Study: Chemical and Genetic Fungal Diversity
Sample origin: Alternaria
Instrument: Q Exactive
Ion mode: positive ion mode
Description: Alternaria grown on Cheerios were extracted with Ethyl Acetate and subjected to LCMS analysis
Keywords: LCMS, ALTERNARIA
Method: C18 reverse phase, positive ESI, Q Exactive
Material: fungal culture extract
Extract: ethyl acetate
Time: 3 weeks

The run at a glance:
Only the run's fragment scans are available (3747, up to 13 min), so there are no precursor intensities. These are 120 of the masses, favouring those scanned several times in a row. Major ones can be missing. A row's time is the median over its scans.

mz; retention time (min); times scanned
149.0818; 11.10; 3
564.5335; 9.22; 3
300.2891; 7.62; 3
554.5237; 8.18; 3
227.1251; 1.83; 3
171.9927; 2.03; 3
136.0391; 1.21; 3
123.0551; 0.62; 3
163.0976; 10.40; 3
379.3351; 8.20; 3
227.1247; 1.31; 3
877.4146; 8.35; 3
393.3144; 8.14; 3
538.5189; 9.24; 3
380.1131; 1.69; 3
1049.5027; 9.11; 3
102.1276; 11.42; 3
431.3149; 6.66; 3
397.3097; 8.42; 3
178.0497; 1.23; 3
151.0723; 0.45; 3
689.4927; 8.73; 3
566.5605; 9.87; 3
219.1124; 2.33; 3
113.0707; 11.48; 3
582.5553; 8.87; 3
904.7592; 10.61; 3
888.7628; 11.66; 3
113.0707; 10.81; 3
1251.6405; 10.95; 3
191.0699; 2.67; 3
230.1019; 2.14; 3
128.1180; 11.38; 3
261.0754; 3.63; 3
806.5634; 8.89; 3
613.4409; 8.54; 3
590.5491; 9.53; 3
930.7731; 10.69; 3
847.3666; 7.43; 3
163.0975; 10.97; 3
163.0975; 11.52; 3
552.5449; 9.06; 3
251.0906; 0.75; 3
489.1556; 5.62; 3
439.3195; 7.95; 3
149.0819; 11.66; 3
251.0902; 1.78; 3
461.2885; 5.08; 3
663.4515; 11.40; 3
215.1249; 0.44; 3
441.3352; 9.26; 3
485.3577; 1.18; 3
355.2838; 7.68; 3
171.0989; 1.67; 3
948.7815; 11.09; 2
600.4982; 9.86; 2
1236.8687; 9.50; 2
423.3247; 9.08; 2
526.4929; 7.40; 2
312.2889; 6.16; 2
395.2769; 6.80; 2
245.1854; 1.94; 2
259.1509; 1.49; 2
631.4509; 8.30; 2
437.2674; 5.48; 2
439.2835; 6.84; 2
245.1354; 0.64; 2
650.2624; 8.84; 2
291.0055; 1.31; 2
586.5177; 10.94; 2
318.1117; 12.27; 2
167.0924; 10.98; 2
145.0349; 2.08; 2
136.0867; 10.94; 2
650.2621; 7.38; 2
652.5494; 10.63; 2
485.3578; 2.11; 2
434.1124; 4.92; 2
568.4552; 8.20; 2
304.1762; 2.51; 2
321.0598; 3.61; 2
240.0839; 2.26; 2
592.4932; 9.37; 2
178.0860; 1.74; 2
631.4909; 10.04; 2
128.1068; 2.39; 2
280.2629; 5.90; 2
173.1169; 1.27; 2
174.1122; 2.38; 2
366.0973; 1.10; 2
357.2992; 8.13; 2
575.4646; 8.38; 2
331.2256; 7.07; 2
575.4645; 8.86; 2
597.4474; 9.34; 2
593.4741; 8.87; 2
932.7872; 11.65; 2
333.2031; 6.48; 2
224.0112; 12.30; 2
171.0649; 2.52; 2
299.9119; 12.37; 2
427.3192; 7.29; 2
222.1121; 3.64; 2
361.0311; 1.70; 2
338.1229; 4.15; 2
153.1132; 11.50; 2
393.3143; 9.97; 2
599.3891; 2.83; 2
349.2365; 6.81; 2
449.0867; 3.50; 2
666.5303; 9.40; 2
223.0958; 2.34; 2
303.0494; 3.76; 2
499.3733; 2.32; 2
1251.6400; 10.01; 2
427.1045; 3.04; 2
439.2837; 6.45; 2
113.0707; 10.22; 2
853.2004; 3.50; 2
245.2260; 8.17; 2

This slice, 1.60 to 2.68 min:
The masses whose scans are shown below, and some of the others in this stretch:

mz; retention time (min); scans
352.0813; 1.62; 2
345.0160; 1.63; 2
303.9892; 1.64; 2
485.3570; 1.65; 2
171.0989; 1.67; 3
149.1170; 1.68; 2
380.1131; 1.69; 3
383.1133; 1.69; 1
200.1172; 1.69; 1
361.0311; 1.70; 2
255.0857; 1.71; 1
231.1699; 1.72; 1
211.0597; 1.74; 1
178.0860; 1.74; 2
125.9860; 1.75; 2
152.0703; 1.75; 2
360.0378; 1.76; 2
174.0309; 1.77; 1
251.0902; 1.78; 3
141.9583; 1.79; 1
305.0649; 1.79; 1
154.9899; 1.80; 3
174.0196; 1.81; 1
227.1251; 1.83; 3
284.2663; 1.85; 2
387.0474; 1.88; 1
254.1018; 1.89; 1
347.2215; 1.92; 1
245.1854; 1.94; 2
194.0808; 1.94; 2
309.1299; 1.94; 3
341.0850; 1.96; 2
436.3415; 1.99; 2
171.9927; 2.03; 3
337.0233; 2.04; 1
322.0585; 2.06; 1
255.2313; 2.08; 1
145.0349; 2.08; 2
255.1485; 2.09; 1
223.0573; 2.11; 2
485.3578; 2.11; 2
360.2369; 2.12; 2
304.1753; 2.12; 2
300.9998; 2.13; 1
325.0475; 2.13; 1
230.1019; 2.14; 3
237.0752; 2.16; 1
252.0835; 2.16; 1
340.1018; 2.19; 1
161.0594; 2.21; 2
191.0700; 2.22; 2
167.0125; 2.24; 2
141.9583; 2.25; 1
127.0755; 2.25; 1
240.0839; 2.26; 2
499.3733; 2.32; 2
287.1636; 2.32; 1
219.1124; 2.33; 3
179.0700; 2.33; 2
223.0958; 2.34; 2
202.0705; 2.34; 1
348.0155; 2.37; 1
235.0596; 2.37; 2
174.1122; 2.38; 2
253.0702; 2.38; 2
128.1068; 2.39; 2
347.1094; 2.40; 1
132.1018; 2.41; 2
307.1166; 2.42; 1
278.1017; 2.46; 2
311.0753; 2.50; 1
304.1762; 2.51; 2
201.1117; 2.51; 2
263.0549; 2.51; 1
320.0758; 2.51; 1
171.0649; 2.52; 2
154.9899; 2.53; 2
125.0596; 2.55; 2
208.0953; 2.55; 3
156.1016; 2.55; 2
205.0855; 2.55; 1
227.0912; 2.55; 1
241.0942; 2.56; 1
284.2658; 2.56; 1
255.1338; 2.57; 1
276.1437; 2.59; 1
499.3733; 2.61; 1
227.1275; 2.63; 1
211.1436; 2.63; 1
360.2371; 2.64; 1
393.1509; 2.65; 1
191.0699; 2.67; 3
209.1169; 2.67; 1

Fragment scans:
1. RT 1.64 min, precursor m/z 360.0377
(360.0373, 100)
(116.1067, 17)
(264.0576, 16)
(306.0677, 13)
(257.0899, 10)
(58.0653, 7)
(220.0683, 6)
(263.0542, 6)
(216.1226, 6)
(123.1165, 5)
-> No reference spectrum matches. No formula scored well. By mass alone: 123.1165 C9H15+, 116.1067 C6H14NO+, 58.0653 C3H8N+.

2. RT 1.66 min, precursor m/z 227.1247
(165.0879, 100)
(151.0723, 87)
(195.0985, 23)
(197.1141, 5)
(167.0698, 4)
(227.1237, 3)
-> Tentative composition C8H15N6O2+. Another ion of the same compound would help confirm this.
Peak formulas, by exact mass:
165.0879: C6H9N6+ loss of C2H6O2
195.0985: C7H11N6O+ loss of CH4O
197.1141: C7H13N6O+ loss of CH2O
227.1237: precursor

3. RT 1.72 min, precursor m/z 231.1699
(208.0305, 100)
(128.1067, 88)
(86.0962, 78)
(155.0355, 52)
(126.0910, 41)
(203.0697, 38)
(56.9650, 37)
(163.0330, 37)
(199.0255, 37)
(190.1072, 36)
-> Tentative composition C11H23N2O3+. This scan alone may not settle the call. Some main peaks are unassigned, so the spectrum may be mixed.

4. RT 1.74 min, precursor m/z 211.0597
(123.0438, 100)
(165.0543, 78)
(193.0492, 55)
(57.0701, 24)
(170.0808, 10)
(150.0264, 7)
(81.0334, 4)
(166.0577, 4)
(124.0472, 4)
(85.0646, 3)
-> Level 3: related to the [M+H]+ ion of ethyl 2-(2-acetyl-3,5-dihydroxyphenyl)acetate, CCOC(=O)Cc1cc(O)cc(O)c1C(C)=O, with -C2H4 (-28.0313 Da). Likely C10H10O5, observed as [M+H]+. Treat the relationship as a lead only.
Peak formulas, by exact mass:
81.0334: C5H5O+
123.0438: C7H7O2+ loss of C3H4O3
165.0543: C9H9O3+ loss of CH2O2
193.0492: C10H9O4+ loss of H2O

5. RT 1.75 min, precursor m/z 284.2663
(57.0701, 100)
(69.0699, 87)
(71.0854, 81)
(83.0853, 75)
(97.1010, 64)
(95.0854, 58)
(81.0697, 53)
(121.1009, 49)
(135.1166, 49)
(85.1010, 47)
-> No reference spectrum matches. No formula scored well. By mass alone: 83.0853 C6H11+, 81.0697 C6H9+, 71.0854 C5H11+, 69.0699 C5H9+, 57.0701 C4H9+.

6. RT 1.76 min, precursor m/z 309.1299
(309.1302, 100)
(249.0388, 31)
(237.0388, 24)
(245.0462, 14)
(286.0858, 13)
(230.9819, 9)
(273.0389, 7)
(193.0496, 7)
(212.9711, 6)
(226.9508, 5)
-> Ion formula C14H22NaO6+; adduct and structure open. This scan alone may not settle the call.

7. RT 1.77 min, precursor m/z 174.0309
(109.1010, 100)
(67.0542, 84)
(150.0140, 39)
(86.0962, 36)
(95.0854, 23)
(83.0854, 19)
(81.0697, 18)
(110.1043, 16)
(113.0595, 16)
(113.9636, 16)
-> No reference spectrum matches. No formula scored well. By mass alone: 113.0595 C6H9O2+, 81.0697 C6H9+, 67.0542 C5H7+.

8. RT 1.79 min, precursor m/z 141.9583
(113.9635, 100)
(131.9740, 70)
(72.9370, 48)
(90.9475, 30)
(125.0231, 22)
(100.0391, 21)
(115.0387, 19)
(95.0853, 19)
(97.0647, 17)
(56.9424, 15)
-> Reads as iron adduct ion (FeC3H4NO2+).

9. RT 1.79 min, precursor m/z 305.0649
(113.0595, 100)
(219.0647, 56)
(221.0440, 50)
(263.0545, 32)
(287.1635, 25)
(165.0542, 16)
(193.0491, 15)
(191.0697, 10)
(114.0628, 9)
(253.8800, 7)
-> C15H13O7+; most likely C15H12O7 as [M+H]+. No structure assigned.
Peak formulas, by exact mass:
165.0542: C9H9O3+
191.0697: C11H11O3+
193.0491: C10H9O4+
219.0647: C12H11O4+ loss of C3H2O3
221.0440: C11H9O5+ loss of C4H4O2
263.0545: C13H11O6+ loss of C2H2O

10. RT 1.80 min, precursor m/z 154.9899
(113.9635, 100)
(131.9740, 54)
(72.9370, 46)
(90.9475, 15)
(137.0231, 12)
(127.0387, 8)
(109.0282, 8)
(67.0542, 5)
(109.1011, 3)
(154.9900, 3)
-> Reads as inorganic or metal-containing ion.

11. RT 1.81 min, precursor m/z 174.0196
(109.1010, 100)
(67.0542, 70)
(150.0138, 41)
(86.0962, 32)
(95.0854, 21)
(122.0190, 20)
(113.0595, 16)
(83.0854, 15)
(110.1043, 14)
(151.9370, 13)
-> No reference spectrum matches. No formula scored well.

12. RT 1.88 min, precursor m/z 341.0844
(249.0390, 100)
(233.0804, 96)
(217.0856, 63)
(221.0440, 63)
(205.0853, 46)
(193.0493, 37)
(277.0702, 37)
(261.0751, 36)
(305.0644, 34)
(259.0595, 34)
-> C15H17O9+; most likely C15H16O9 as [M+H]+. No structure assigned.
Peak formulas, by exact mass:
193.0493: C10H9O4+
205.0853: C12H13O3+
217.0856: C13H13O3+
221.0440: C11H9O5+
233.0804: C13H13O4+
249.0390: C12H9O6+ loss of C3H8O3
259.0595: C14H11O5+
261.0751: C14H13O5+ loss of CH4O4
277.0702: C14H13O6+ loss of CH2O2 + H2O
305.0644: C15H13O7+ loss of 2 H2O

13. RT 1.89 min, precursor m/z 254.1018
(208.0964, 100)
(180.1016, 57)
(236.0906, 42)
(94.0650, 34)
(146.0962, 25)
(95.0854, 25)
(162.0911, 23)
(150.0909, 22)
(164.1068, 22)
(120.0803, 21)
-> Ion formula C12H16NO5+; adduct and structure open.
Peak formulas, by exact mass:
94.0650: C6H8N+
95.0854: C7H11+
120.0803: C8H10N+
146.0962: C10H12N+
150.0909: C9H12NO+
162.0911: C10H12NO+ loss of C2H4O4
164.1068: C10H14NO+ loss of C2H2O4
180.1016: C10H14NO2+ loss of C2H2O3
208.0964: C11H14NO3+ loss of CH2O2
236.0906: C12H14NO4+ loss of H2O

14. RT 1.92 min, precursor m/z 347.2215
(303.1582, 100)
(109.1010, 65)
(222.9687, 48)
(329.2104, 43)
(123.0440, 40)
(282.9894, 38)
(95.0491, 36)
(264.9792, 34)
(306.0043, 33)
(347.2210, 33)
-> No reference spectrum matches. No formula scored well. Neutral losses: H2O to 329.2104. By mass alone: 123.0440 C7H7O2+, 109.1010 C8H13+, 95.0491 C6H7O+.

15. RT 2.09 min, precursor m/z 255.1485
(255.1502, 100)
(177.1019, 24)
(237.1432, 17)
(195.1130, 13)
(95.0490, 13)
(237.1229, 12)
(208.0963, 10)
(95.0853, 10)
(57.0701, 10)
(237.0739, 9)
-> Tentative composition C16H19N2O+.
Peak formulas, by exact mass:
57.0701: C4H9+
95.0490: C6H7O+
95.0853: C7H11+
177.1019: C10H13N2O+ loss of C6H6
255.1502: precursor

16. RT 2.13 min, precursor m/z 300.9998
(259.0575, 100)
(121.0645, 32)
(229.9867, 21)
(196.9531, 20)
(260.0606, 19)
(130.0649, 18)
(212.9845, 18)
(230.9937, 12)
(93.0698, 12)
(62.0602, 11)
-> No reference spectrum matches. No formula scored well. By mass alone: 93.0698 C7H9+, 62.0602 C2H8NO+.

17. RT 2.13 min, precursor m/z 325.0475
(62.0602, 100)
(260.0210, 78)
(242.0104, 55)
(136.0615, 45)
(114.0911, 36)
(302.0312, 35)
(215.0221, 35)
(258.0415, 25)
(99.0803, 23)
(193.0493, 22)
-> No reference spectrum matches. No formula scored well. By mass alone: 136.0615 C5H6N5+, 114.0911 C6H12NO+, 99.0803 C6H11O+, 62.0602 C2H8NO+.

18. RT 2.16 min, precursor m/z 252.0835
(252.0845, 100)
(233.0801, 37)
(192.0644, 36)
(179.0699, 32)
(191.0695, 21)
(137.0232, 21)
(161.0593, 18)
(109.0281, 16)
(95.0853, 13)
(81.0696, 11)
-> Ion formula C10H15NNaO5+; adduct and structure open. Another ion of the same compound would help confirm this.
Peak formulas, by exact mass:
81.0696: C6H9+
95.0853: C7H11+
109.0281: C6H5O2+
137.0232: C7H5O3+
161.0593: C10H9O2+
179.0699: C10H11O3+
192.0644: C10H10NO3+
252.0845: precursor

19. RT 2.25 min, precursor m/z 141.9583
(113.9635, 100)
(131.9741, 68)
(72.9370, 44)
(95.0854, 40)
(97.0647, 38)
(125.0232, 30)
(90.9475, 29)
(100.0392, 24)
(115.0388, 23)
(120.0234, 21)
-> Reads as iron adduct ion (FeC3H4NO2+). This scan alone may not settle the call.

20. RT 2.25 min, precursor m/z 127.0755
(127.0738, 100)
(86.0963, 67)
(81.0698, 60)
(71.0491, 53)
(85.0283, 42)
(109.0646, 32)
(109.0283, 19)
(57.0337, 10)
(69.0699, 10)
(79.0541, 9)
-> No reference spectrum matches. No formula scored well. Neutral losses: H2O to 109.0646, C3H6 to 85.0283, CH2O2 to 81.0698. By mass alone: 109.0646 C7H9O+, 85.0283 C4H5O2+, 81.0698 C6H9+, 79.0541 C6H7+, 71.0491 C4H7O+, 69.0699 C5H9+, 57.0337 C3H5O+.

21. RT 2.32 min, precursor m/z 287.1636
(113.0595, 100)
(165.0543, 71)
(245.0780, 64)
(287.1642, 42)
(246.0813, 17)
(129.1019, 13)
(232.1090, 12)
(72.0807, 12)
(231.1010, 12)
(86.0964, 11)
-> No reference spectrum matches. No formula scored well. Neutral losses: C4H8 to 231.1010. By mass alone: 129.1019 C6H13N2O+, 113.0595 C6H9O2+, 86.0964 C5H12N+, 72.0807 C4H10N+.

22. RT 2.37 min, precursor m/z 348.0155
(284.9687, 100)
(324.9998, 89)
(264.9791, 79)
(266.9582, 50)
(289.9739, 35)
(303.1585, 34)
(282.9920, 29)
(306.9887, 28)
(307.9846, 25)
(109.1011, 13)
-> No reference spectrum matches. No formula scored well. By mass alone: 109.1011 C8H13+.

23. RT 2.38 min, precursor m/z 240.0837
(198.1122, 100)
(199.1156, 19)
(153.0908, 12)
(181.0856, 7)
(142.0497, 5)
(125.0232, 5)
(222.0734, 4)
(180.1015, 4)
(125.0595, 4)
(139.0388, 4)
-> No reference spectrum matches. No formula scored well. By mass alone: 142.0497 C6H8NO3+.

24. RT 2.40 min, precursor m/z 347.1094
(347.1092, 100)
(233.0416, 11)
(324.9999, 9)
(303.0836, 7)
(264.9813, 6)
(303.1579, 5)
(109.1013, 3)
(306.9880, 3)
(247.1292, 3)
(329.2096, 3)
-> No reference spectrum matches. No formula scored well. By mass alone: 109.1013 C8H13+.

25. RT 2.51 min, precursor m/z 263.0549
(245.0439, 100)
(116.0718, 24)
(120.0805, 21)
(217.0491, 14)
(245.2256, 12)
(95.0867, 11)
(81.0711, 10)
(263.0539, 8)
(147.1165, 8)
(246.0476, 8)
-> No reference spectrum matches. No formula scored well. Neutral losses: H2O to 245.0439, CH2O2 to 217.0491.

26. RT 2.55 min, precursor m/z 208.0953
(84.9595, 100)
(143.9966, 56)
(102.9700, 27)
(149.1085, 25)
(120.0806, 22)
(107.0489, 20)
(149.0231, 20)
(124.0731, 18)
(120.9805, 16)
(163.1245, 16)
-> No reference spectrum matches. No formula scored well. Neutral losses: C3H9N to 149.0231. By mass alone: 120.0806 C8H10N+, 107.0489 C7H7O+.

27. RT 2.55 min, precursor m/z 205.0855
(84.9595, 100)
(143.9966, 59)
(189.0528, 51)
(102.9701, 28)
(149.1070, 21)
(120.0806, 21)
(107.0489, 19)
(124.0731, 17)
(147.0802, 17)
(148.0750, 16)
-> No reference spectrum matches. No formula scored well. By mass alone: 148.0750 C9H10NO+, 107.0489 C7H7O+.

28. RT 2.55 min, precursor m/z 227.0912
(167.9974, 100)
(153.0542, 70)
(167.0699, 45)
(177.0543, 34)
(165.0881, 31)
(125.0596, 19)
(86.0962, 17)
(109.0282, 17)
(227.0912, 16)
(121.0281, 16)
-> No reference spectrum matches. No formula scored well. Neutral losses: C2H4O2 to 167.0699. By mass alone: 153.0542 C8H9O3+, 125.0596 C7H9O2+, 109.0282 C6H5O2+.

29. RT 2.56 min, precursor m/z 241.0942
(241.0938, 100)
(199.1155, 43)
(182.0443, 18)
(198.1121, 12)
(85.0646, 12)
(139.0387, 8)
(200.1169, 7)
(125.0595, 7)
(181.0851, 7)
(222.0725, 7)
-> C12H14N2NaO2+; most likely C12H14N2O2 as [M+Na]+. No structure assigned. Another ion of the same compound would help confirm this.
Peak formulas, by exact mass:
85.0646: C5H9O+
125.0595: C7H9O2+
139.0387: C8H6NNa+•
181.0851: C11H12NNa+•
182.0443: C9H7N2NaO+•
241.0938: precursor

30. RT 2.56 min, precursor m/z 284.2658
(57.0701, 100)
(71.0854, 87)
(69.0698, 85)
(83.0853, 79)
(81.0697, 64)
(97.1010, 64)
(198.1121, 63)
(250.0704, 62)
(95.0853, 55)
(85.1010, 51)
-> Ion formula C18H35O2+; adduct and structure open. What was isolated is the M+1 isotope of that ion.

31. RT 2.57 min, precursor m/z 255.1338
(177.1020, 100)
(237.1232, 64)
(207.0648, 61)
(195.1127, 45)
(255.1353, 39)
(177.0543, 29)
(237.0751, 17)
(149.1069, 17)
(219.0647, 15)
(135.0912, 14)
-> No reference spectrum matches. Candidate ion formulas, none certain: C12H19N2O4+, score 0.84. The first would be C12H18N2O4 as [M+H]+. Under C12H19N2O4+: fragments: 237.1232 C12H17N2O3+, 195.1127 C10H15N2O2+, 177.1020 C10H13N2O+, 177.0543 C10H9O3+, 149.1069 C9H13N2+, 135.0912 C8H11N2+. Neutral losses: H2O to 237.1232, C2H4O2 to 195.1127.

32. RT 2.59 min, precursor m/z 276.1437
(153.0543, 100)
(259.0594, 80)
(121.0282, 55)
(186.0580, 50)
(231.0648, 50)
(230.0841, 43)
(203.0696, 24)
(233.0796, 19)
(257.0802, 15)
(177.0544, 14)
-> C12H22NO6+; most likely C12H18O6 as [M+NH4]+. No structure assigned. Some main peaks are unassigned, so the spectrum may be mixed.

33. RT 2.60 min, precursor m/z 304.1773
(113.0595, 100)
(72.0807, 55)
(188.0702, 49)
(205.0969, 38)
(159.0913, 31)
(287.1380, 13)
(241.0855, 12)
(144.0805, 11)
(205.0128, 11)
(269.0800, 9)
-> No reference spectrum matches. No formula scored well. By mass alone: 159.0913 C10H11N2+, 144.0805 C10H10N+, 113.0595 C6H9O2+, 72.0807 C4H10N+.

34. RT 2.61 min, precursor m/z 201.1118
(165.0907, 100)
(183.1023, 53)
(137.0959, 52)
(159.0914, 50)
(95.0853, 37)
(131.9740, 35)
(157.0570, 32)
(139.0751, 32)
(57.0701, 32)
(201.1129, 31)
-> C10H17O4+; most likely C10H16O4 as [M+H]+. No structure assigned.
Peak formulas, by exact mass:
57.0701: C4H9+
95.0853: C7H11+
137.0959: C9H13O+ loss of CH2O2 + H2O
139.0751: C8H11O2+ loss of C2H6O2
165.0907: C10H13O2+ loss of 2 H2O
201.1129: precursor

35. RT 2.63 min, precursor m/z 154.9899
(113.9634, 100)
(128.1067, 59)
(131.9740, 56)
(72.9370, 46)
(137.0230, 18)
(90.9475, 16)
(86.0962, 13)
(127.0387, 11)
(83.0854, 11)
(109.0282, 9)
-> Reads as iron adduct ion (FeC4H7N2O+).

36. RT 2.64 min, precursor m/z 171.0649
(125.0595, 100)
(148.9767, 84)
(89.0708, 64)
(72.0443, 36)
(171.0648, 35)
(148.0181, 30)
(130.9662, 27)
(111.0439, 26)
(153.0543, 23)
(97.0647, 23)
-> C8H11O4+; most likely C8H10O4 as [M+H]+. No structure assigned.

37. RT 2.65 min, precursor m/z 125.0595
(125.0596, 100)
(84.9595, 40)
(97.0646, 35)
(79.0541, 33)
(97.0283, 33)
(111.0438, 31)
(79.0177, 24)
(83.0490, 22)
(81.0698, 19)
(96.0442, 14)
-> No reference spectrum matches. No formula scored well. Neutral losses: CO to 97.0646, C2H4 to 97.0283, CH2O2 to 79.0541, C2H6O to 79.0177. By mass alone: 111.0438 C6H7O2+, 97.0646 C6H9O+, 97.0283 C5H5O2+, 96.0442 C5H6NO+, 83.0490 C5H7O+, 81.0698 C6H9+, 79.0541 C6H7+, 79.0177 C5H3O+.

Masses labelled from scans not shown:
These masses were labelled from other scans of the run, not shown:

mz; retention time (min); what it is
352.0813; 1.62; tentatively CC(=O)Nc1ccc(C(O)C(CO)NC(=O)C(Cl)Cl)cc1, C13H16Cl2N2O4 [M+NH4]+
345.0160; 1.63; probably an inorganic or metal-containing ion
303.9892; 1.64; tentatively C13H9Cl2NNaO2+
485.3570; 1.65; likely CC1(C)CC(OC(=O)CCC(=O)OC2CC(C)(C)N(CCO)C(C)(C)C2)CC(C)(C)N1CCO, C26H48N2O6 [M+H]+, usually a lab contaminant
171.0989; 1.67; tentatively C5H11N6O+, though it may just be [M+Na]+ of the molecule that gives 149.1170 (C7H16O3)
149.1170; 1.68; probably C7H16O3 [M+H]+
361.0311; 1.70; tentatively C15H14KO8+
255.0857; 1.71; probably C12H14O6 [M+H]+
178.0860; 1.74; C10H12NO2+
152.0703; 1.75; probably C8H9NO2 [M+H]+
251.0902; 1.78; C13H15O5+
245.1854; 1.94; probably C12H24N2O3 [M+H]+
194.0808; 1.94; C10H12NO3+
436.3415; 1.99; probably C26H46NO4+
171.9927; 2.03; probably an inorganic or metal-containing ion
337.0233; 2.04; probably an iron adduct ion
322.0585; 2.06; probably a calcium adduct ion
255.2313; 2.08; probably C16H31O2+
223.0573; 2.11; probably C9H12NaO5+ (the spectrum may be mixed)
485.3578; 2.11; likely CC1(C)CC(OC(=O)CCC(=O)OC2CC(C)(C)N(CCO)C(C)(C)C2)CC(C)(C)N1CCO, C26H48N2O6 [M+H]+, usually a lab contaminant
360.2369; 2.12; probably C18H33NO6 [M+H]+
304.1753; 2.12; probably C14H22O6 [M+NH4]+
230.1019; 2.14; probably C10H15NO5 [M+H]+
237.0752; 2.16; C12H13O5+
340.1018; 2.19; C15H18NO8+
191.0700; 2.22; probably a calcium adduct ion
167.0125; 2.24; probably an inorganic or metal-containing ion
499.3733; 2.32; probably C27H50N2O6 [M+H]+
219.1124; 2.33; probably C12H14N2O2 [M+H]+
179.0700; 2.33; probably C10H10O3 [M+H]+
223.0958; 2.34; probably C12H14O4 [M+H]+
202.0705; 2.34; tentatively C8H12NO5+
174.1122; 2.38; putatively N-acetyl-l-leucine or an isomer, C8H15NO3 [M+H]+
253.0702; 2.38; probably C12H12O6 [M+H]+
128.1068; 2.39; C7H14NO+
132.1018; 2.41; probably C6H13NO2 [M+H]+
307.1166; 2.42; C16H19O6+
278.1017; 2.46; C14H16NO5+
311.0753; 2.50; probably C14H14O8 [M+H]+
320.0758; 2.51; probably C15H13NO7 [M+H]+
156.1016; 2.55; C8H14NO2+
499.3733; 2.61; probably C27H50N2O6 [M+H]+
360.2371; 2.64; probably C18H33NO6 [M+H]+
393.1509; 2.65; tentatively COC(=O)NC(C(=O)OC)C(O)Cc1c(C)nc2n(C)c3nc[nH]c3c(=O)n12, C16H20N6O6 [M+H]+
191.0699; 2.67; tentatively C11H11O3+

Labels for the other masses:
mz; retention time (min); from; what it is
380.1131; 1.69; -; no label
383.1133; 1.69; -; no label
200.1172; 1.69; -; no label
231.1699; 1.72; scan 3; tentatively C11H23N2O3+ (the spectrum may be mixed)
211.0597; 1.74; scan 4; probably C10H10O5 [M+H]+
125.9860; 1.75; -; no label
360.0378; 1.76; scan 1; no label
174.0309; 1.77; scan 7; no label
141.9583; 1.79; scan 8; probably an iron adduct ion
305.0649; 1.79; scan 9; probably C15H12O7 [M+H]+
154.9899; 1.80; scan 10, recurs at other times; probably an inorganic or metal-containing ion (perhaps background, or a peak's tail)
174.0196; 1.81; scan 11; no label
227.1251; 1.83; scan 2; tentatively C8H15N6O2+
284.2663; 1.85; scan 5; no label
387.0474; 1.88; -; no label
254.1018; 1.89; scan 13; C12H16NO5+
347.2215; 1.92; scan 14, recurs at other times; no label (perhaps background, or a peak's tail)
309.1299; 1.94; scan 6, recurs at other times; probably C14H22NaO6+ (perhaps background, or a peak's tail)
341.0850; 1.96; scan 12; probably C15H16O9 [M+H]+
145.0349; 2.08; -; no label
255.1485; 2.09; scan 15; tentatively C16H19N2O+
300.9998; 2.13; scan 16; no label
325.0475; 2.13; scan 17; no label
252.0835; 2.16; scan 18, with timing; probably [M+Na]+ of the molecule that gives 230.1019 (C10H15NO5)
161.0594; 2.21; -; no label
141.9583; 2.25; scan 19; probably an iron adduct ion
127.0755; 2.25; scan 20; no label
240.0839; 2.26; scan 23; no label
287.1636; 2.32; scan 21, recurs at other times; no label (perhaps background, or a peak's tail)
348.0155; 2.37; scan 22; no label
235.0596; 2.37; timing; probably [M+H-H2O]+ of the molecule that gives 253.0702 (C12H12O6)
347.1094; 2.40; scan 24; no label
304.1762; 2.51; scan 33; no label
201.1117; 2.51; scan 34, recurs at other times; probably C10H16O4 [M+H]+ (perhaps background, or a peak's tail)
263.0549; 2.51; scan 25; no label
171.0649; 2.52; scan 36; probably C8H10O4 [M+H]+
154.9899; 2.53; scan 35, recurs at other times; probably an iron adduct ion (perhaps background, or a peak's tail)
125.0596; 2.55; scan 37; no label
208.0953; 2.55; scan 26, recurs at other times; no label (perhaps background, or a peak's tail)
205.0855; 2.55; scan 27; no label
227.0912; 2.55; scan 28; no label
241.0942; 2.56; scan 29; probably C12H14N2O2 [M+Na]+
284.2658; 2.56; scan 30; perhaps an isotope peak of C18H35O2+
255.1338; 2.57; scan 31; no label
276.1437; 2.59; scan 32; probably C12H18O6 [M+NH4]+ (the spectrum may be mixed)
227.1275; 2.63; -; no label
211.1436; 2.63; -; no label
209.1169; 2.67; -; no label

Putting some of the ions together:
- At 2.14 min, 2 masses probably come from one molecule, C10H15NO5: 230.1019 [M+H]+ and 252.0835 [M+Na]+.
- At 2.38 min, 2 masses probably come from one molecule, C12H12O6: 253.0702 [M+H]+ and 235.0596 [M+H-H2O]+.